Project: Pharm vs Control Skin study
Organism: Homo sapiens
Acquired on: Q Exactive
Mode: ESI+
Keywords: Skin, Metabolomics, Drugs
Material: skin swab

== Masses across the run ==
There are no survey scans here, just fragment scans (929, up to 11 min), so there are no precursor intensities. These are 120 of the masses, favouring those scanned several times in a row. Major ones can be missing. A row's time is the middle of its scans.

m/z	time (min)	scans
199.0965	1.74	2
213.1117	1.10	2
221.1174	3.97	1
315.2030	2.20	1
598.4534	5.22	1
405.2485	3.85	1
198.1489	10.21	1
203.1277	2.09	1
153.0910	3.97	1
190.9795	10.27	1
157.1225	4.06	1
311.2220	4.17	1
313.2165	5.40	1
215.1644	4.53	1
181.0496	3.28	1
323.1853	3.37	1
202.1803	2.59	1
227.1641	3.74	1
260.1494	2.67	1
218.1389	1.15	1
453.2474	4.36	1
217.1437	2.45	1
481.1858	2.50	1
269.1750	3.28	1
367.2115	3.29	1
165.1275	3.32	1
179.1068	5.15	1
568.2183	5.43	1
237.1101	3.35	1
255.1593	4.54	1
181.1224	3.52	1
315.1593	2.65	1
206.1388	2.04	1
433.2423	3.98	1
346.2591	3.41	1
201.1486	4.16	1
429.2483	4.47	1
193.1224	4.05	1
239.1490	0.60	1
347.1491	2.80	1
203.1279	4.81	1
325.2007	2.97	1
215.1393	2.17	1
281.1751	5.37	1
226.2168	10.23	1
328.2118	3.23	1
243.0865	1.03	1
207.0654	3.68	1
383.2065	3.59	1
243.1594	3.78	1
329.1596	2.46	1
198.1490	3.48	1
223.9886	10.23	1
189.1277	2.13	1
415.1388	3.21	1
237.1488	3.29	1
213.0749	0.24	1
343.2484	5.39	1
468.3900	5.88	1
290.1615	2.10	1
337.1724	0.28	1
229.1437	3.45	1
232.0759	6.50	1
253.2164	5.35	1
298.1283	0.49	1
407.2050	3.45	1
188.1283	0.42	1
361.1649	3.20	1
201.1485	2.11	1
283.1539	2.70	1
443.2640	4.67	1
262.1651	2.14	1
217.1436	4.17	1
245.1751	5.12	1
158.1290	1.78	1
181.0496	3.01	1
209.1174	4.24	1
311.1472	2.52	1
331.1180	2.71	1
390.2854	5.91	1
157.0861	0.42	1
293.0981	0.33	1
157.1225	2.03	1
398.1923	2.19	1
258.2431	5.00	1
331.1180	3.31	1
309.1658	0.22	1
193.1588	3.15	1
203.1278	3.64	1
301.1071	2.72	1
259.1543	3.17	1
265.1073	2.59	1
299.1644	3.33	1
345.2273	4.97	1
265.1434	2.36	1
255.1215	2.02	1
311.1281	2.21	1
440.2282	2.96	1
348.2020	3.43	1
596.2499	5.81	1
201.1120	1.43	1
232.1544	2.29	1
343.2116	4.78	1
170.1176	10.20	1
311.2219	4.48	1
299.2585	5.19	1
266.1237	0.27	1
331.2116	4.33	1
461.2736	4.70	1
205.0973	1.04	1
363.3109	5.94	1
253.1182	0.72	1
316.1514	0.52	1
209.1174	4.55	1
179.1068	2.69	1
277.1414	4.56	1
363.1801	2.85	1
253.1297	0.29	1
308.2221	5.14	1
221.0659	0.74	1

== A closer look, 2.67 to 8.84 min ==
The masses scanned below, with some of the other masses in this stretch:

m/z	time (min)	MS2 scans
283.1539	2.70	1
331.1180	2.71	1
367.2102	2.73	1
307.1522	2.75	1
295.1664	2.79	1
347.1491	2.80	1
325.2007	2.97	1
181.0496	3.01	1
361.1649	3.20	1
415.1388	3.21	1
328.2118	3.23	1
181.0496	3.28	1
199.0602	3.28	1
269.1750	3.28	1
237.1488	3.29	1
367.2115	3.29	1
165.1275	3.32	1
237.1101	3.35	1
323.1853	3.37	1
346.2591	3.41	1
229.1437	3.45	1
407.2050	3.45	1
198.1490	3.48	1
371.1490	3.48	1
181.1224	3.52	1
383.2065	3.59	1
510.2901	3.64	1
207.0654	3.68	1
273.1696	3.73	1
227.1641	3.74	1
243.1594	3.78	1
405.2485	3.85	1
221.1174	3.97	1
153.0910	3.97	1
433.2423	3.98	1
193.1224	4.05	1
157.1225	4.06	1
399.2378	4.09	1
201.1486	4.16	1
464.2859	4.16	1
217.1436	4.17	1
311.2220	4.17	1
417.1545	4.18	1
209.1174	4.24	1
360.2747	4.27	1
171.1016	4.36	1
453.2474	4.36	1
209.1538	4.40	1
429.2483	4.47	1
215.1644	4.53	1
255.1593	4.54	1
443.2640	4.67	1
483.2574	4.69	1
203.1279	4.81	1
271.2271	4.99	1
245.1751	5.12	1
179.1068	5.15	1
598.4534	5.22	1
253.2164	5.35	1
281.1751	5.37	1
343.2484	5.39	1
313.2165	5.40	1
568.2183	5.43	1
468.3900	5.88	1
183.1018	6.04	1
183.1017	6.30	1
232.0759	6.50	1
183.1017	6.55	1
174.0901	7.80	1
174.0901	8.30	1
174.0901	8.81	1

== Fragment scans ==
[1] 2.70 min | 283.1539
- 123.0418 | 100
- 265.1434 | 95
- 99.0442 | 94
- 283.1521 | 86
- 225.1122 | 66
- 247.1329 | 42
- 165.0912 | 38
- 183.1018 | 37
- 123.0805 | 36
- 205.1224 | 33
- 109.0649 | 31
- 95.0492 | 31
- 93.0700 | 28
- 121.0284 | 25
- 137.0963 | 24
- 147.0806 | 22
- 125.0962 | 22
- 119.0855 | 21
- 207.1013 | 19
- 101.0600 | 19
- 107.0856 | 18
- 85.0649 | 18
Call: Precursor loses H2O to 265.1434, 2 H2O to 247.1329, C6H10O4 to 137.0963. By mass alone: 165.0912 C10H13O2+, 137.0963 C9H13O+, 125.0962 C8H13O+, 119.0855 C9H11+, 109.0649 C7H9O+, 107.0856 C8H11+, 101.0600 C5H9O2+, 99.0442 C5H7O2+, 95.0492 C6H7O+, 93.0700 C7H9+, 85.0649 C5H9O+. Formula: undetermined. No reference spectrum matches.

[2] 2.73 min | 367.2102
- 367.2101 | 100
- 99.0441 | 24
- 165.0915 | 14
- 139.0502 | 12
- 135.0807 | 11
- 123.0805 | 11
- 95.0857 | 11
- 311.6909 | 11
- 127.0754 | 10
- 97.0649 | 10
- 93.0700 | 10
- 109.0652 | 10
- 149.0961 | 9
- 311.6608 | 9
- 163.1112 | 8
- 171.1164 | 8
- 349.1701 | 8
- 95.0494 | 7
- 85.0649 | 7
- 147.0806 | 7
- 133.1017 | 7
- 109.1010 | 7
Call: C18H32NaO6+; most likely C18H32O6 as [M+Na]+. No structure assigned. This scan alone may not settle the call. Confidence 0.70.
Peaks: 85.0649 C5H9O+; 93.0700 C7H9+; 95.0494 C6H7O+; 95.0857 C7H11+; 97.0649 C6H9O+; 99.0441 C5H7O2+; 109.0652 C7H9O+; 109.1010 C8H13+; 127.0754 C7H11O2+; 133.1017 C10H13+; 135.0807 C9H11O+; 147.0806 C10H11O+; 149.0961 C10H13O+; 163.1112 C11H15O+; 165.0915 C10H13O2+; 171.1164 C13H15+; 367.2101 C18H32NaO6+ precursor

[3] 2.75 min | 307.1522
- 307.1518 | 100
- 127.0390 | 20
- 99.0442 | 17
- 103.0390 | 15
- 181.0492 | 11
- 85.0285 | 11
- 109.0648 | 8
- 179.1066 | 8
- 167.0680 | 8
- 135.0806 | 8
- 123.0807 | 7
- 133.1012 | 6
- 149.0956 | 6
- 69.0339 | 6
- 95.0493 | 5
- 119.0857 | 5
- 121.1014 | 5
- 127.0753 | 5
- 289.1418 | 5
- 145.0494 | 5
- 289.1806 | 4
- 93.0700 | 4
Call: C15H24NaO5+; most likely C15H24O5 as [M+Na]+. No structure assigned. Confidence 0.77.
Peaks: 69.0339 C4H5O+; 85.0285 C4H5O2+; 93.0700 C7H9+; 95.0493 C6H7O+; 99.0442 C5H7O2+; 103.0390 C4H7O3+; 109.0648 C7H9O+; 119.0857 C9H11+; 121.1014 C9H13+; 127.0390 C6H7O3+; 127.0753 C7H11O2+; 133.1012 C10H13+; 135.0806 C9H11O+; 145.0494 C6H9O4+; 149.0956 C10H13O+; 167.0680 C7H12NaO3+; 179.1066 C11H15O2+; 181.0492 C9H9O4+; 289.1418 C15H22NaO4+; 307.1518 C15H24NaO5+ precursor

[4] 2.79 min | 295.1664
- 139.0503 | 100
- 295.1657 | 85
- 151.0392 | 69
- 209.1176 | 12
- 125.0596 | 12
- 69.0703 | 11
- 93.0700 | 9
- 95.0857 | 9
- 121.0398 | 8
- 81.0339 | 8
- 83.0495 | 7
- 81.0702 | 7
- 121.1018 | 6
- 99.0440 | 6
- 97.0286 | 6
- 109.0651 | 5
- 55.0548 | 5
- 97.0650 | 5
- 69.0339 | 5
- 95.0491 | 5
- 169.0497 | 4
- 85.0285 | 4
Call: C15H23N2O4+; most likely C15H22N2O4 as [M+H]+. No structure assigned. Confidence 0.71.
Peaks: 55.0548 C4H7+; 69.0339 C4H5O+; 69.0703 C5H9+; 81.0339 C5H5O+; 81.0702 C6H9+; 83.0495 C5H7O+; 85.0285 C4H5O2+; 93.0700 C7H9+; 95.0491 C6H7O+; 95.0857 C7H11+; 97.0286 C5H5O2+; 97.0650 C6H9O+; 99.0440 C5H7O2+; 109.0651 C7H9O+; 121.0398 C6H5N2O+; 121.1018 C9H13+; 125.0596 C7H9O2+; 139.0503 C6H7N2O2+; 151.0392 C8H7O3+; 169.0497 C8H9O4+; 209.1176 C12H17O3+; 295.1657 C15H23N2O4+ precursor

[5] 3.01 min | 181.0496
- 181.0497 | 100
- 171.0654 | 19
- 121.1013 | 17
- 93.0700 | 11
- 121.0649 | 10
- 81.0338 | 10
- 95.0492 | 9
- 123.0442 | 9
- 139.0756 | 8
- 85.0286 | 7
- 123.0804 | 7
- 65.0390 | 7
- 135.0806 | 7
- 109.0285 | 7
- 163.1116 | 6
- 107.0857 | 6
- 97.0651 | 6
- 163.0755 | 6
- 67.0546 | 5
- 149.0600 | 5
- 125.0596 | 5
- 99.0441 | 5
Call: The ion is C9H9O4+. Confidence 0.99.
Peaks: 65.0390 C5H5+; 67.0546 C5H7+; 81.0338 C5H5O+; 85.0286 C4H5O2+; 93.0700 C7H9+; 95.0492 C6H7O+; 97.0651 C6H9O+; 99.0441 C5H7O2+; 109.0285 C6H5O2+; 123.0442 C7H7O2+; 125.0596 C7H9O2+; 181.0497 C9H9O4+ precursor

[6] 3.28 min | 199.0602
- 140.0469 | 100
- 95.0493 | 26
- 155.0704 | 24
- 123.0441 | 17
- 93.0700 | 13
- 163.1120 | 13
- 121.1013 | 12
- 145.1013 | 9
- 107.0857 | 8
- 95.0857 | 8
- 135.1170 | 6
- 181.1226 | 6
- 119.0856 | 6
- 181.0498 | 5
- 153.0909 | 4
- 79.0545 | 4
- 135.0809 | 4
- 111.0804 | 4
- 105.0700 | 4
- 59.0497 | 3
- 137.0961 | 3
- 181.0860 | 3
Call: C9H11O5+; most likely C9H10O5 as [M+H]+. No structure assigned. This scan alone may not settle the call. Confidence 0.93.
Peaks: 79.0545 C6H7+; 93.0700 C7H9+; 95.0493 C6H7O+; 123.0441 C7H7O2+; 140.0469 C7H8O3+•; 155.0704 C8H11O3+; 181.0498 C9H9O4+

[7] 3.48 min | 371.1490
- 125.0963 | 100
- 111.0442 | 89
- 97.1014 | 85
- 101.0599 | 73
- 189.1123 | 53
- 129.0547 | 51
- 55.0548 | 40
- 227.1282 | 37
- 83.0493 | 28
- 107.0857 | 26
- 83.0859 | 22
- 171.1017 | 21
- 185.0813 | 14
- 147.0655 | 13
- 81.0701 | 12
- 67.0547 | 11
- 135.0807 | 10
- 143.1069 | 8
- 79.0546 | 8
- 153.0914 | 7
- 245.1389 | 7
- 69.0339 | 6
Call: Best ion formula, uncertain: C21H23O6+. This spectrum alone may not be enough to confirm it. Confidence 0.61.
Peaks: 55.0548 C4H7+; 67.0547 C5H7+; 69.0339 C4H5O+; 79.0546 C6H7+; 81.0701 C6H9+; 83.0493 C5H7O+; 83.0859 C6H11+; 97.1014 C7H13+; 101.0599 C5H9O2+; 107.0857 C8H11+; 111.0442 C6H7O2+; 125.0963 C8H13O+; 129.0547 C6H9O3+; 135.0807 C9H11O+; 143.1069 C8H15O2+; 147.0655 C6H11O4+; 153.0914 C9H13O2+; 171.1017 C9H15O3+; 185.0813 C9H13O4+; 189.1123 C9H17O4+

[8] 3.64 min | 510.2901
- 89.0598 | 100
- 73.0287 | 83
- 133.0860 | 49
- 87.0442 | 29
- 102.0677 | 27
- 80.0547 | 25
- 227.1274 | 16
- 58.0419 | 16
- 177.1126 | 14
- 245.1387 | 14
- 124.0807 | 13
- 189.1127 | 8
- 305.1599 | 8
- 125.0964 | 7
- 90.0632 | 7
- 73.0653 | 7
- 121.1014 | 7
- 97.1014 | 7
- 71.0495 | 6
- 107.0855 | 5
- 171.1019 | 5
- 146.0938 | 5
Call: C23H44NO11+; most likely C23H40O11 as [M+NH4]+. No structure assigned. This scan alone may not settle the call. Confidence 0.78.
Peaks: 71.0495 C4H7O+; 73.0287 C3H5O2+; 73.0653 C4H9O+; 87.0442 C4H7O2+; 89.0598 C4H9O2+; 97.1014 C7H13+; 107.0855 C8H11+; 121.1014 C9H13+; 125.0964 C8H13O+; 133.0860 C6H13O3+; 171.1019 C9H15O3+; 177.1126 C8H17O4+; 189.1127 C9H17O4+; 227.1274 C12H19O4+; 245.1387 C12H21O5+; 305.1599 C14H25O7+

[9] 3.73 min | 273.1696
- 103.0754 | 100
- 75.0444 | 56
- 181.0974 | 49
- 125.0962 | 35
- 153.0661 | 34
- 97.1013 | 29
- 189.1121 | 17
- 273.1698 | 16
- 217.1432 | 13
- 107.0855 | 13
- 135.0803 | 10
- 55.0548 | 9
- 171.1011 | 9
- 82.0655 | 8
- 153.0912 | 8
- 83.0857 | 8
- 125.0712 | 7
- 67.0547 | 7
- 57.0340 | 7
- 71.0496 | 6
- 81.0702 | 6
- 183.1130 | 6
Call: C14H25O5+; most likely C14H24O5 as [M+H]+. No structure assigned. This scan alone may not settle the call. Confidence 0.75.
Peaks: 55.0548 C4H7+; 57.0340 C3H5O+; 67.0547 C5H7+; 71.0496 C4H7O+; 75.0444 C3H7O2+; 81.0702 C6H9+; 83.0857 C6H11+; 97.1013 C7H13+; 103.0754 C5H11O2+; 107.0855 C8H11+; 125.0962 C8H13O+; 135.0803 C9H11O+; 153.0912 C9H13O2+; 171.1011 C9H15O3+; 189.1121 C9H17O4+; 217.1432 C11H21O4+; 273.1698 C14H25O5+ precursor

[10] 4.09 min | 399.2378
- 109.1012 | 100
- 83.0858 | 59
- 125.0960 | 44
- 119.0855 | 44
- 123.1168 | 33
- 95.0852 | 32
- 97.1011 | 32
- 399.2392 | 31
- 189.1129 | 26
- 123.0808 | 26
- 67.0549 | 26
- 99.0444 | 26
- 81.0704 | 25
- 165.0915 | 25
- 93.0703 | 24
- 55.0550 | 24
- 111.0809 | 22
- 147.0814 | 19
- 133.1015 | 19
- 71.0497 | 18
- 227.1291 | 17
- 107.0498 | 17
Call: C21H35O7+; most likely C21H34O7 as [M+H]+. No structure assigned. This scan alone may not settle the call. Confidence 0.76.
Peaks: 55.0550 C4H7+; 67.0549 C5H7+; 71.0497 C4H7O+; 81.0704 C6H9+; 83.0858 C6H11+; 93.0703 C7H9+; 95.0852 C7H11+; 97.1011 C7H13+; 99.0444 C5H7O2+; 107.0498 C7H7O+; 109.1012 C8H13+; 111.0809 C7H11O+; 119.0855 C9H11+; 123.1168 C9H15+; 125.0960 C8H13O+; 133.1015 C10H13+; 147.0814 C10H11O+; 165.0915 C10H13O2+; 189.1129 C9H17O4+; 399.2392 C21H35O7+ precursor

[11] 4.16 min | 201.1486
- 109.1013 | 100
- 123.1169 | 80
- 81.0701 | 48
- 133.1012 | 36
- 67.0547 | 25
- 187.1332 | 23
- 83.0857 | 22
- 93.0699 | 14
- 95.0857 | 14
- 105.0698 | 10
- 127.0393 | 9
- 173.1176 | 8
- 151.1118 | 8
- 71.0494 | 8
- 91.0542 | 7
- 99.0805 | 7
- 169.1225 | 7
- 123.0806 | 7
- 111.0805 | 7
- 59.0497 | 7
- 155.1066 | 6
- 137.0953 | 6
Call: C11H21O3+; most likely C11H20O3 as [M+H]+. No structure assigned. Confidence 0.78.
Peaks: 59.0497 C3H7O+; 67.0547 C5H7+; 71.0494 C4H7O+; 81.0701 C6H9+; 83.0857 C6H11+; 91.0542 C7H7+; 93.0699 C7H9+; 95.0857 C7H11+; 99.0805 C6H11O+; 105.0698 C8H9+; 109.1013 C8H13+; 111.0805 C7H11O+; 123.1169 C9H15+; 133.1012 C10H13+; 137.0953 C9H13O+; 151.1118 C10H15O+; 155.1066 C9H15O2+; 169.1225 C10H17O2+; 173.1176 C9H17O3+; 187.1332 C10H19O3+

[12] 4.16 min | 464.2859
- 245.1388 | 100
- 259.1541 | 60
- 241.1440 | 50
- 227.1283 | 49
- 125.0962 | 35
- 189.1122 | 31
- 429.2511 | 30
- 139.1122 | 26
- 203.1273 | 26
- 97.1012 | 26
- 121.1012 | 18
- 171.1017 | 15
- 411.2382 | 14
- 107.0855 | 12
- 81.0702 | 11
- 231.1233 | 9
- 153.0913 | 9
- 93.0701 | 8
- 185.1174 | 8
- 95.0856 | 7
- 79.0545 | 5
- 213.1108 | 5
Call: Best ion formula, uncertain: C22H42NO9+.
Peaks: 79.0545 C6H7+; 81.0702 C6H9+; 93.0701 C7H9+; 95.0856 C7H11+; 97.1012 C7H13+; 107.0855 C8H11+; 121.1012 C9H13+; 125.0962 C8H13O+; 139.1122 C9H15O+; 153.0913 C9H13O2+; 171.1017 C9H15O3+; 185.1174 C10H17O3+; 189.1122 C9H17O4+; 203.1273 C10H19O4+; 227.1283 C12H19O4+; 231.1233 C11H19O5+; 241.1440 C13H21O4+; 245.1388 C12H21O5+; 259.1541 C13H23O5+; 411.2382 C22H35O7+

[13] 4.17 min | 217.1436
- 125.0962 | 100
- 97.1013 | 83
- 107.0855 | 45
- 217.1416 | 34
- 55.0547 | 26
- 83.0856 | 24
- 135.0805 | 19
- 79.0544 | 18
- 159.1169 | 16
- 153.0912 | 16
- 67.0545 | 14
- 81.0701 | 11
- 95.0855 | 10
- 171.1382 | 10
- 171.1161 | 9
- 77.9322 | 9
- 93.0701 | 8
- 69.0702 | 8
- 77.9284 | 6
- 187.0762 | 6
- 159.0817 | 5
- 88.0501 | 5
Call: Tentatively azelaic acid monoethyl ester, CCOC(=O)CCCCCCCC(=O)O or a related isomer (C11H20O4, [M+H]+). Confidence 0.50.
Candidates for C11H20O4 [M+H]+, with the chance of each: 46% azelaic acid monoethyl ester, CCOC(=O)CCCCCCCC(=O)O; 3% Undecanedioic acid, O=C(O)CCCCCCCCCC(=O)O; 51% something else
Peaks: 55.0547 C4H7+; 67.0545 C5H7+; 69.0702 C5H9+; 79.0544 C6H7+; 81.0701 C6H9+; 83.0856 C6H11+; 93.0701 C7H9+; 95.0855 C7H11+; 97.1013 C7H13+; 107.0855 C8H11+; 125.0962 C8H13O+; 135.0805 C9H11O+; 153.0912 C9H13O2+; 171.1382 C10H19O2+; 217.1416 C11H21O4+ precursor

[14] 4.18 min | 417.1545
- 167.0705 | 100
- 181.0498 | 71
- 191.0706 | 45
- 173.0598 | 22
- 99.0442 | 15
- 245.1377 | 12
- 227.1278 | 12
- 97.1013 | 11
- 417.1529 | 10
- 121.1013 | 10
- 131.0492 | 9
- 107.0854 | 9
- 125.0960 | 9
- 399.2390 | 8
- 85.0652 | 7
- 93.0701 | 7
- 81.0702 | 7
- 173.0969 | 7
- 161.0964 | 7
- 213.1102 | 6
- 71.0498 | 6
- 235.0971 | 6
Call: The ion is C22H25O8+. This scan alone may not settle the call. Confidence 0.95.
Peaks: 71.0498 C4H7O+; 81.0702 C6H9+; 85.0652 C5H9O+; 93.0701 C7H9+; 97.1013 C7H13+; 99.0442 C5H7O2+; 107.0854 C8H11+; 121.1013 C9H13+; 125.0960 C8H13O+; 131.0492 C9H7O+; 161.0964 C11H13O+; 167.0705 C9H11O3+; 173.0598 C11H9O2+; 173.0969 C12H13O+; 181.0498 C9H9O4+; 191.0706 C11H11O3+; 227.1278 C12H19O4+; 235.0971 C13H15O4+; 417.1529 C22H25O8+ precursor

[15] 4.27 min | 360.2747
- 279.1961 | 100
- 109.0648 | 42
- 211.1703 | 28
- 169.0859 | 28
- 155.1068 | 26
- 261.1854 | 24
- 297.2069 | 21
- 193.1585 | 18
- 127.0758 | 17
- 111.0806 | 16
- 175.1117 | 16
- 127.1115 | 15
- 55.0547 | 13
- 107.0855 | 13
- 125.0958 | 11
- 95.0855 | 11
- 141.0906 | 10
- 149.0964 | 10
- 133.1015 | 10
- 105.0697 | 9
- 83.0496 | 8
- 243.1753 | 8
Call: C19H38NO5+; most likely C19H34O5 as [M+NH4]+. No structure assigned. Confidence 0.84.
Peaks: 55.0547 C4H7+; 83.0496 C5H7O+; 95.0855 C7H11+; 105.0697 C8H9+; 107.0855 C8H11+; 109.0648 C7H9O+; 111.0806 C7H11O+; 125.0958 C8H13O+; 127.0758 C7H11O2+; 127.1115 C8H15O+; 133.1015 C10H13+; 141.0906 C8H13O2+; 149.0964 C10H13O+; 155.1068 C9H15O2+; 169.0859 C9H13O3+; 175.1117 C12H15O+; 193.1585 C13H21O+; 211.1703 C13H23O2+; 243.1753 C17H23O+; 261.1854 C17H25O2+; 279.1961 C17H27O3+; 297.2069 C17H29O4+

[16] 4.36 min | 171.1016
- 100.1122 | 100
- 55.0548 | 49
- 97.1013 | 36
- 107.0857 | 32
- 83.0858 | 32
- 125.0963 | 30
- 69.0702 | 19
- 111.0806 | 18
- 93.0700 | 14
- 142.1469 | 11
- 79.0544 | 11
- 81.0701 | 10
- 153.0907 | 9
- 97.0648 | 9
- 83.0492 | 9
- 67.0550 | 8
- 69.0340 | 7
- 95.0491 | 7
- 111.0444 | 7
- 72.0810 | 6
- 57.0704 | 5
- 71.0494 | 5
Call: C9H15O3+; most likely C9H14O3 as [M+H]+. No structure assigned. Confidence 0.78.
Peaks: 55.0548 C4H7+; 57.0704 C4H9+; 67.0550 C5H7+; 69.0340 C4H5O+; 69.0702 C5H9+; 71.0494 C4H7O+; 79.0544 C6H7+; 81.0701 C6H9+; 83.0492 C5H7O+; 83.0858 C6H11+; 93.0700 C7H9+; 95.0491 C6H7O+; 97.0648 C6H9O+; 97.1013 C7H13+; 107.0857 C8H11+; 111.0444 C6H7O2+; 111.0806 C7H11O+; 125.0963 C8H13O+; 153.0907 C9H13O2+

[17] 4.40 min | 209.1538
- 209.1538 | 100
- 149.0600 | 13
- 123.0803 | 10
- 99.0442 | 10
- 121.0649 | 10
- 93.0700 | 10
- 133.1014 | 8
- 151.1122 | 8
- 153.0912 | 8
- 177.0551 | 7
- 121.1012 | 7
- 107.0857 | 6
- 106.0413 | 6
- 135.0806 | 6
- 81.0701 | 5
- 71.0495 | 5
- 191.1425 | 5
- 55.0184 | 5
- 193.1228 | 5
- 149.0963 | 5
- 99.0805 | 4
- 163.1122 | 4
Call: C13H21O2+; most likely C13H20O2 as [M+H]+. No structure assigned. Confidence 0.82.
Peaks: 55.0184 C3H3O+; 71.0495 C4H7O+; 81.0701 C6H9+; 93.0700 C7H9+; 99.0442 C5H7O2+; 99.0805 C6H11O+; 106.0413 C7H6O+•; 107.0857 C8H11+; 121.0649 C8H9O+; 121.1012 C9H13+; 133.1014 C10H13+; 135.0806 C9H11O+; 149.0963 C10H13O+; 151.1122 C10H15O+; 153.0912 C9H13O2+; 163.1122 C11H15O+; 191.1425 C13H19O+; 193.1228 C12H17O2+; 209.1538 C13H21O2+ precursor

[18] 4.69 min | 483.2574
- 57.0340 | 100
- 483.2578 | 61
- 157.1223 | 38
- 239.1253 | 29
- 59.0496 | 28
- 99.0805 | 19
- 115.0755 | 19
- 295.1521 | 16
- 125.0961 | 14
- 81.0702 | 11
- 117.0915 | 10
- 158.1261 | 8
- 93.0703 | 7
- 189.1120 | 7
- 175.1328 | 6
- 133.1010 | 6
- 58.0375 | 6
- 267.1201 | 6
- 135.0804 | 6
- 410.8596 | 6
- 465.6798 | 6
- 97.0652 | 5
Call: C23H40NaO9+; most likely C23H40O9 as [M+Na]+. No structure assigned. This scan alone may not settle the call. Confidence 0.91.
Peaks: 57.0340 C3H5O+; 59.0496 C3H7O+; 81.0702 C6H9+; 93.0703 C7H9+; 97.0652 C6H9O+; 99.0805 C6H11O+; 115.0755 C6H11O2+; 117.0915 C6H13O2+; 125.0961 C8H13O+; 133.1010 C10H13+; 135.0804 C9H11O+; 157.1223 C9H17O2+; 175.1328 C9H19O3+; 189.1120 C9H17O4+; 239.1253 C11H20NaO4+; 267.1201 C12H20NaO5+; 295.1521 C14H24NaO5+; 483.2578 C23H40NaO9+ precursor

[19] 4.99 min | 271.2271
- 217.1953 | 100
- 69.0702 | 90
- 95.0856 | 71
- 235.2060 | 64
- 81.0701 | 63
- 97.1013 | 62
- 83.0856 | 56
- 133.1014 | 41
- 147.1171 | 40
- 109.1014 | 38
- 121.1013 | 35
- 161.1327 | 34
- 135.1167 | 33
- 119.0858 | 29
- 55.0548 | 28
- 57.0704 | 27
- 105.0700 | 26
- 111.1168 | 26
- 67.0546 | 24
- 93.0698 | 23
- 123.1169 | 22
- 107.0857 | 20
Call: The ion is C16H31O3+. Confidence 1.00.
Peaks: 55.0548 C4H7+; 57.0704 C4H9+; 67.0546 C5H7+; 69.0702 C5H9+; 81.0701 C6H9+; 83.0856 C6H11+; 93.0698 C7H9+; 95.0856 C7H11+; 97.1013 C7H13+; 105.0700 C8H9+; 107.0857 C8H11+; 109.1014 C8H13+; 111.1168 C8H15+; 119.0858 C9H11+; 121.1013 C9H13+; 123.1169 C9H15+; 133.1014 C10H13+; 135.1167 C10H15+; 147.1171 C11H15+; 217.1953 C16H25+; 235.2060 C16H27O+

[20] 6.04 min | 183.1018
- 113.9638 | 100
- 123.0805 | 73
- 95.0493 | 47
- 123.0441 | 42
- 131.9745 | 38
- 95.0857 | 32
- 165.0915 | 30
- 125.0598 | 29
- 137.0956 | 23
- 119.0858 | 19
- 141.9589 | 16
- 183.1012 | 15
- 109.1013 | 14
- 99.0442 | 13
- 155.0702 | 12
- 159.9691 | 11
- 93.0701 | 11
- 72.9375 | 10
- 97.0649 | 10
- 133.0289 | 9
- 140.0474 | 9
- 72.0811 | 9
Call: C10H15O3+; most likely C10H14O3 as [M+H]+. No structure assigned. Confidence 0.81.
Peaks: 93.0701 C7H9+; 95.0493 C6H7O+; 95.0857 C7H11+; 97.0649 C6H9O+; 99.0442 C5H7O2+; 109.1013 C8H13+; 119.0858 C9H11+; 123.0441 C7H7O2+; 125.0598 C7H9O2+; 137.0956 C9H13O+; 155.0702 C8H11O3+; 165.0915 C10H13O2+; 183.1012 C10H15O3+ precursor

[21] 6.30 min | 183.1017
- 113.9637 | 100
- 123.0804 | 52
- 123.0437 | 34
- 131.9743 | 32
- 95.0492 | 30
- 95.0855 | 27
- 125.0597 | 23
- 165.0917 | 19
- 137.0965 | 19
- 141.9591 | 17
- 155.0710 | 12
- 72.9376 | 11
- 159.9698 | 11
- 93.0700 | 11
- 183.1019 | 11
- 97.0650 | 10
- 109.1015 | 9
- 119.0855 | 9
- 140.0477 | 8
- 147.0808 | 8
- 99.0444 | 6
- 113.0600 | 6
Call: C10H15O3+; most likely C10H14O3 as [M+H]+. No structure assigned. Confidence 0.82.
Peaks: 93.0700 C7H9+; 95.0492 C6H7O+; 95.0855 C7H11+; 97.0650 C6H9O+; 99.0444 C5H7O2+; 109.1015 C8H13+; 113.0600 C6H9O2+; 119.0855 C9H11+; 123.0437 C7H7O2+; 125.0597 C7H9O2+; 137.0965 C9H13O+; 147.0808 C10H11O+; 155.0710 C8H11O3+; 165.0917 C10H13O2+; 183.1019 C10H15O3+ precursor

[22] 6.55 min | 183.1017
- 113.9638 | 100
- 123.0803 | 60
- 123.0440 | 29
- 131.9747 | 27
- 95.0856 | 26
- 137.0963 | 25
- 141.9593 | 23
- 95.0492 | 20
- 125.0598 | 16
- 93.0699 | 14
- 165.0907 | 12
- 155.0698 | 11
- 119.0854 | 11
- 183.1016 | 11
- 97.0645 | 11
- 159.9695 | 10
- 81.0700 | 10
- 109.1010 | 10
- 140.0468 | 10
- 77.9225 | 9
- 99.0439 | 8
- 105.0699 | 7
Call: C10H15O3+; most likely C10H14O3 as [M+H]+. No structure assigned. Confidence 0.81.
Peaks: 81.0700 C6H9+; 93.0699 C7H9+; 95.0492 C6H7O+; 95.0856 C7H11+; 97.0645 C6H9O+; 99.0439 C5H7O2+; 105.0699 C8H9+; 109.1010 C8H13+; 119.0854 C9H11+; 123.0440 C7H7O2+; 125.0598 C7H9O2+; 137.0963 C9H13O+; 155.0698 C8H11O3+; 165.0907 C10H13O2+; 183.1016 C10H15O3+ precursor

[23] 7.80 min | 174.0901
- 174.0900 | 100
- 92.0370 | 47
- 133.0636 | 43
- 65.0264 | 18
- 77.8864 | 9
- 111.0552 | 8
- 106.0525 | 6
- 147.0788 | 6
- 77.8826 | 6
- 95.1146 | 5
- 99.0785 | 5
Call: Precursor loses HCN to 147.0788. Formula: undetermined. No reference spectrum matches.

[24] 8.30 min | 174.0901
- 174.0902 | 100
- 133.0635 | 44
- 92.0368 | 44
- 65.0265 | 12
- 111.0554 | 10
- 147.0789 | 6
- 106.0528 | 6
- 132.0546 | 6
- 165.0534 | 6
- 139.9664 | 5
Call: Precursor loses HCN to 147.0789. Formula: undetermined. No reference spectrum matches.

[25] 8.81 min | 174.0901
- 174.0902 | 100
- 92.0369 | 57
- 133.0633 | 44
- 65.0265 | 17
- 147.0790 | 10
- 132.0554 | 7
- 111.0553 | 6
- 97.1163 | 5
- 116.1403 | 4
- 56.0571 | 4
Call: Precursor loses HCN to 147.0790. By mass alone: 132.0554 C7H6N3+. Formula: undetermined. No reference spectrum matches.

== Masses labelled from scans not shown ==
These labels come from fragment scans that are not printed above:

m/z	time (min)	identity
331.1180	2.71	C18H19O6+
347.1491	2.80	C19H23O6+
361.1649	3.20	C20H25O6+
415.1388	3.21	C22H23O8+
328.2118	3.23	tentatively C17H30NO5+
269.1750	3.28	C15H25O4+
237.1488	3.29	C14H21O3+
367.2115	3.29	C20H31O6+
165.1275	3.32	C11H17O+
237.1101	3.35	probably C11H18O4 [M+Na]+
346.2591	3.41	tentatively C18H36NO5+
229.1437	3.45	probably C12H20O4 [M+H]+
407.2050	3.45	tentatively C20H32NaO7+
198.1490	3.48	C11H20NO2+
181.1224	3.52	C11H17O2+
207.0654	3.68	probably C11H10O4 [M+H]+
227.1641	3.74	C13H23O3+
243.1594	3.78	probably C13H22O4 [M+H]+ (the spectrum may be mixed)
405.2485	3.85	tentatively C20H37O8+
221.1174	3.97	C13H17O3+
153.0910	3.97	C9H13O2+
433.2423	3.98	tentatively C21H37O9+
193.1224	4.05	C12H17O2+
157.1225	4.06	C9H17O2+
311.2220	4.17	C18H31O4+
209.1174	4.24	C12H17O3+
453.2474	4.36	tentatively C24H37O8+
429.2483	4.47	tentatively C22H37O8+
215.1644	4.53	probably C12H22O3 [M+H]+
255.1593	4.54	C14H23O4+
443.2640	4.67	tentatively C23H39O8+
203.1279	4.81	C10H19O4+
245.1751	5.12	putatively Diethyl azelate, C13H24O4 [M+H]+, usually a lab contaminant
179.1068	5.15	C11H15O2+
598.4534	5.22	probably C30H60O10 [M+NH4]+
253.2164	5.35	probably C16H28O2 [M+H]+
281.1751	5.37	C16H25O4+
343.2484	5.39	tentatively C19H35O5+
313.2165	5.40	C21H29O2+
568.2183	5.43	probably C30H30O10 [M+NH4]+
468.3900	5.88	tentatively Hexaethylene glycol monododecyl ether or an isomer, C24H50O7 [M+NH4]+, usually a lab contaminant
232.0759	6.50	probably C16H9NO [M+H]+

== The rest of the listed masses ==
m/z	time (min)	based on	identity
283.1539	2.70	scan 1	unknown
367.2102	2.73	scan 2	probably C18H32O6 [M+Na]+
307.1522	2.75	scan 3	probably C15H24O5 [M+Na]+
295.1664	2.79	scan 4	probably C15H22N2O4 [M+H]+
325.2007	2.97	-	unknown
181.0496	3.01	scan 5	C9H9O4+
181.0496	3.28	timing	probably [M+H-H2O]+ of the molecule that gives 199.0602 (C9H10O5)
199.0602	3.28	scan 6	probably C9H10O5 [M+H]+
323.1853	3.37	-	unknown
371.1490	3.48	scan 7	tentatively C21H23O6+
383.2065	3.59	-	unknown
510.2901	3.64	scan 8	probably C23H40O11 [M+NH4]+
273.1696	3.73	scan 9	probably C14H24O5 [M+H]+
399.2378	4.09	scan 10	probably C21H34O7 [M+H]+
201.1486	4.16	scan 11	probably C11H20O3 [M+H]+
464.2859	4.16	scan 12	tentatively C22H42NO9+
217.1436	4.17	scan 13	tentatively azelaic acid monoethyl ester or an isomer, C11H20O4 [M+H]+
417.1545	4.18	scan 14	probably C22H25O8+
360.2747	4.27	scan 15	probably C19H34O5 [M+NH4]+
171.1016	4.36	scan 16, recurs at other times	probably C9H14O3 [M+H]+ (perhaps background, or a peak's tail)
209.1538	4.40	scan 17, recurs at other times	probably C13H20O2 [M+H]+ (perhaps background, or a peak's tail)
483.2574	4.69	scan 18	probably C23H40O9 [M+Na]+
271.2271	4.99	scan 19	C16H31O3+
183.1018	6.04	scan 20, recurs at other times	probably C10H14O3 [M+H]+ (perhaps background, or a peak's tail)
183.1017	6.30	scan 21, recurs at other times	probably C10H14O3 [M+H]+ (perhaps background, or a peak's tail)
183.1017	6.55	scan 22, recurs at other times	probably C10H14O3 [M+H]+ (perhaps background, or a peak's tail)
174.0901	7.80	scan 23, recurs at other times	unknown (perhaps background, or a peak's tail)
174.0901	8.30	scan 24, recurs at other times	unknown (perhaps background, or a peak's tail)
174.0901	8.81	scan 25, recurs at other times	unknown (perhaps background, or a peak's tail)

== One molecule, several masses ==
- At 3.28 min, 2 masses probably come from one molecule, C9H10O5: 199.0602 [M+H]+ and 181.0496 [M+H-H2O]+.